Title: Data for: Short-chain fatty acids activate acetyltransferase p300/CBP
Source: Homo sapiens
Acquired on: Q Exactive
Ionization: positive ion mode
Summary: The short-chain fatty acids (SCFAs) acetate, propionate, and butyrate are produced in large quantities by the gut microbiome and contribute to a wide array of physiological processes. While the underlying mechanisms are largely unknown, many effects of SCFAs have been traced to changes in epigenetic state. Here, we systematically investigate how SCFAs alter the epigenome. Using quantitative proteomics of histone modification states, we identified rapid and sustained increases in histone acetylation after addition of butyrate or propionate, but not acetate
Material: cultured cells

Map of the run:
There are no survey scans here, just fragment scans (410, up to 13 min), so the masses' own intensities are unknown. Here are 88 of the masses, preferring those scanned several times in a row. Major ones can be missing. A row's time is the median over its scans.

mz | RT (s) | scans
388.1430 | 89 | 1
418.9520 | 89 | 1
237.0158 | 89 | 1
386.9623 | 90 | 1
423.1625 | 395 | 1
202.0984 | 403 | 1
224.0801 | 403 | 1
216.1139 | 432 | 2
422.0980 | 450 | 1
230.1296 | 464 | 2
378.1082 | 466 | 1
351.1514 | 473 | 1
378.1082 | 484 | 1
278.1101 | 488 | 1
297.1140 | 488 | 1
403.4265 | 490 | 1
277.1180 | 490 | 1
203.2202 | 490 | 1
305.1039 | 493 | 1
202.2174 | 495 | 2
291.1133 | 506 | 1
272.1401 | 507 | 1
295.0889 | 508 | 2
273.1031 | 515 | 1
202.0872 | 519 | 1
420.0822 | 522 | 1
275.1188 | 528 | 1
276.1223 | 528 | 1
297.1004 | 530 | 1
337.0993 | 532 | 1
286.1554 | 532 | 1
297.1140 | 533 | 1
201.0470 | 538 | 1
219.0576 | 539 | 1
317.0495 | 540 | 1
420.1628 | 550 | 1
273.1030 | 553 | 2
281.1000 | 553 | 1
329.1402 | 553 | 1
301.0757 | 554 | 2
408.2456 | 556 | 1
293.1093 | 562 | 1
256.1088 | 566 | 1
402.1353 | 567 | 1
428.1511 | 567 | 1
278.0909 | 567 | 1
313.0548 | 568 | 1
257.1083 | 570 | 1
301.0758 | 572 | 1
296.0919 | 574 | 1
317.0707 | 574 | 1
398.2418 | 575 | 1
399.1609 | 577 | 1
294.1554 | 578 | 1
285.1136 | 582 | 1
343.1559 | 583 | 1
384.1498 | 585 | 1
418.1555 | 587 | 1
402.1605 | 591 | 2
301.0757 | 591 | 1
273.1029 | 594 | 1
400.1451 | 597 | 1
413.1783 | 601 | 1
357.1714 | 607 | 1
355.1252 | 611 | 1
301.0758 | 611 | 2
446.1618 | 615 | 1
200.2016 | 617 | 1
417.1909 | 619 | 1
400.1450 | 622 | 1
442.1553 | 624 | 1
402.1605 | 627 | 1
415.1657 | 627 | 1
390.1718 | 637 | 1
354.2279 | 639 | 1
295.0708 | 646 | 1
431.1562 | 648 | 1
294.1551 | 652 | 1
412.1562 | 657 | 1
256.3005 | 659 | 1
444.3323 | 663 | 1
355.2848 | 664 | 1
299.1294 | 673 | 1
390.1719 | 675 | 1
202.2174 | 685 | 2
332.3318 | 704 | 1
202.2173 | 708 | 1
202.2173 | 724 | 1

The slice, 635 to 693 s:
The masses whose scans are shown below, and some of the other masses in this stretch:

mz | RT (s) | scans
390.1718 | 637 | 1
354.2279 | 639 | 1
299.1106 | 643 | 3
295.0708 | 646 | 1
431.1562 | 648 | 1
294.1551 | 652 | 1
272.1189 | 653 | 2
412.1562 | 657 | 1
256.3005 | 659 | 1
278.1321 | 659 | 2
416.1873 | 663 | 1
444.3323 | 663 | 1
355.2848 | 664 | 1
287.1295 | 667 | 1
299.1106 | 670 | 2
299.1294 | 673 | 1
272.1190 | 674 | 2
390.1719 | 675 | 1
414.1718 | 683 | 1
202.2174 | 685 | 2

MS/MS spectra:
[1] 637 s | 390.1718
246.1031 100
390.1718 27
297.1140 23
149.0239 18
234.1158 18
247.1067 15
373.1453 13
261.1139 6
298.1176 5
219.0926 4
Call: Tentative composition C25H20N5+. Confidence 0.66.
Fragment ions:
- m/z 219.0926 C15H11N2+
- m/z 234.1158 C16H14N2+•
- m/z 246.1031 C16H12N3+
- m/z 261.1139 C16H13N4+
- m/z 297.1140 C19H13N4+ loss of C6H7N
- m/z 390.1718 C25H20N5+ (precursor)

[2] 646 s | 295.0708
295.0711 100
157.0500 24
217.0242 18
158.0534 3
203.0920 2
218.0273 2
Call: Tentative composition C18H16PS+.

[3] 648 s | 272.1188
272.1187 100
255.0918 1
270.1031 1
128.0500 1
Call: The ion is C18H14N3+.

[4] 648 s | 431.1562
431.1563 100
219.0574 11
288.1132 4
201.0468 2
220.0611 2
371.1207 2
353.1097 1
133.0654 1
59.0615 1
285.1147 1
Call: Tentative composition C30H24OP+.

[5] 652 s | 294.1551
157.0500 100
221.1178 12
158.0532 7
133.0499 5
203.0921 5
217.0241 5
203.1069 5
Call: Likely Triethyl citrate, CCOC(=O)CC(O)(CC(=O)OCC)C(=O)OCC (C12H20O7, [M+NH4]+). Confidence 0.89. Likely class: Carboxylic acids and derivatives.
Ranked candidates for C12H20O7 [M+NH4]+:
- 89% Triethyl citrate, CCOC(=O)CC(O)(CC(=O)OCC)C(=O)OCC
- 11% none of these
Fragment ions:
- m/z 203.0921 C9H15O5+ loss of C3H9NO2

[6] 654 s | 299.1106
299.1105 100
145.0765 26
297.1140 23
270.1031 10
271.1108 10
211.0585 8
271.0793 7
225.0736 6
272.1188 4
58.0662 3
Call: Tentative composition C12H20NaO7+.

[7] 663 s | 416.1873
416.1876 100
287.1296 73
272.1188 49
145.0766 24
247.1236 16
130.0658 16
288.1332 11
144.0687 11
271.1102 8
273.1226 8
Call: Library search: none. Formula: undetermined. Fragments with one fitting formula: 145.0766 C9H9N2+, 130.0658 C9H8N+. Possible markers: 130.0658 (indole methylene).

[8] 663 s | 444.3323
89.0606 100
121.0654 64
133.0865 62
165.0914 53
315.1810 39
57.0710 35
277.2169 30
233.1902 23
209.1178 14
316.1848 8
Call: Likely CC(C)(C)CC(C)(C)c1ccc(OCCOCCOCCOCCOCCO)cc1 (C24H42O6, [M+NH4]+). Confidence 0.75. Likely class: Benzene and substituted derivatives.
Ranked candidates for C24H42O6 [M+NH4]+:
- 75% CC(C)(C)CC(C)(C)c1ccc(OCCOCCOCCOCCOCCO)cc1
- 25% none of these
Fragment ions:
- m/z 57.0710 C4H9+ (*C(C)(C)C)
- m/z 121.0654 C8H9O+
- m/z 165.0914 C10H13O2+
- m/z 209.1178 C12H17O3+
- m/z 233.1902 C16H25O+ (*CCOc1ccc(C(C)(C)CC(C)(C)C)cc1)
- m/z 315.1810 C16H27O6+ (*c1ccc(OCCOCCOCCOCCOCCO)cc1)

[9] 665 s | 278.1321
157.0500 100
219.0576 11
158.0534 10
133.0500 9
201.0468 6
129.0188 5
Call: Likely Triethyl citrate, CCOC(=O)CC(O)(CC(=O)OCC)C(=O)OCC (C12H20O7, [M+H]+). Confidence 0.85. Likely class: Carboxylic acids and derivatives. What was isolated is the M+1 isotope of that ion.

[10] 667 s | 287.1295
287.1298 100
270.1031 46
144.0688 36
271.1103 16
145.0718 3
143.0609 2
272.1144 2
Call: Tentative composition C18H15N4+. Confidence 0.67.
Fragment ions:
- m/z 143.0609 C9H7N2+
- m/z 144.0688 C9H8N2+•
- m/z 270.1031 C18H12N3+ loss of NH3
- m/z 287.1298 C18H15N4+ (precursor)

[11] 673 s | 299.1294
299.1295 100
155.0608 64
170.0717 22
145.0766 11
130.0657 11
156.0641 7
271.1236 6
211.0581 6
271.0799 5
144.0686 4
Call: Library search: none. Tentative formulas, best first: C11H19N6O2S+, score 0.08. Fragments with one fitting formula: 145.0766 C9H9N2+, 130.0657 C9H8N+. Possible markers: 130.0657 (indole methylene).

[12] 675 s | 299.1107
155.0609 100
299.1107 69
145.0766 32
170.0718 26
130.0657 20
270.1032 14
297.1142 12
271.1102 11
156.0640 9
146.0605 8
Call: Tentative composition C12H20NaO7+.

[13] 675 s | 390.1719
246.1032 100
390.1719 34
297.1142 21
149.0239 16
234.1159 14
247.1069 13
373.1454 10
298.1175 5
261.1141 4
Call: Tentative composition C25H20N5+. Confidence 0.66.
Fragment ions:
- m/z 234.1159 C16H14N2+•
- m/z 246.1032 C16H12N3+
- m/z 261.1141 C16H13N4+
- m/z 297.1142 C19H13N4+ loss of C6H7N
- m/z 390.1719 C25H20N5+ (precursor)

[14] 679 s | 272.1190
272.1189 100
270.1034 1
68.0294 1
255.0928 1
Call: The ion is C18H14N3+.

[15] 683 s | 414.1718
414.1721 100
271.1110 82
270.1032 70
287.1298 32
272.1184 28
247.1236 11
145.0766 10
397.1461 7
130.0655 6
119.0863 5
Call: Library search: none. Tentative formulas, best first: C24H26ClN3Na+, score 0.11. Fragments with one fitting formula: 145.0766 C9H9N2+, 130.0655 C9H8N+, 119.0863 C9H11+.

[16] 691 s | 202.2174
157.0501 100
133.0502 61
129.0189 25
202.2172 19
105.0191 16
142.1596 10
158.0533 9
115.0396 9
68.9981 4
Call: Tentative composition C12H28NO+. This spectrum alone may not be enough to confirm it. Much of the strong signal is not assigned to this ion.

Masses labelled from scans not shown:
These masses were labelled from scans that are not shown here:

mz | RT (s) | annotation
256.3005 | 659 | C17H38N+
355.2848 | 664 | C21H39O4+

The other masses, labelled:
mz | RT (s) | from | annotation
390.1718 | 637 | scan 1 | tentatively C25H20N5+
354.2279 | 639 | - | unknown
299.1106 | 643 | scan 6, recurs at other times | tentatively C12H20NaO7+ (perhaps background, or a peak's tail)
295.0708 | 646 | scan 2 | tentatively C18H16PS+
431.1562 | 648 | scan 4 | tentatively C30H24OP+
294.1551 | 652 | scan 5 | likely Triethyl citrate, C12H20O7 [M+NH4]+, usually a lab contaminant
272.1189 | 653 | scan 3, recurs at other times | probably C18H14N3+ (perhaps background, or a peak's tail)
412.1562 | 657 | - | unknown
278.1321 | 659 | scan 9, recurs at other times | perhaps an isotope peak of C12H21O7+ (perhaps background, or a peak's tail)
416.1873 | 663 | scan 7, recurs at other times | unknown (perhaps background, or a peak's tail)
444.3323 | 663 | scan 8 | likely CC(C)(C)CC(C)(C)c1ccc(OCCOCCOCCOCCOCCO)cc1, C24H42O6 [M+NH4]+, usually a lab contaminant
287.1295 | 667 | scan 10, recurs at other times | tentatively C18H15N4+ (perhaps background, or a peak's tail)
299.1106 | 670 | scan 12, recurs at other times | tentatively C12H20NaO7+ (perhaps background, or a peak's tail)
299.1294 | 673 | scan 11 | unknown
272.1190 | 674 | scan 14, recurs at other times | probably C18H14N3+ (perhaps background, or a peak's tail)
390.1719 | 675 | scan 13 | tentatively C25H20N5+
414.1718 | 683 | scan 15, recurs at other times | unknown (perhaps background, or a peak's tail)
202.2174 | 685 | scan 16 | tentatively C12H28NO+ (the spectrum may be mixed)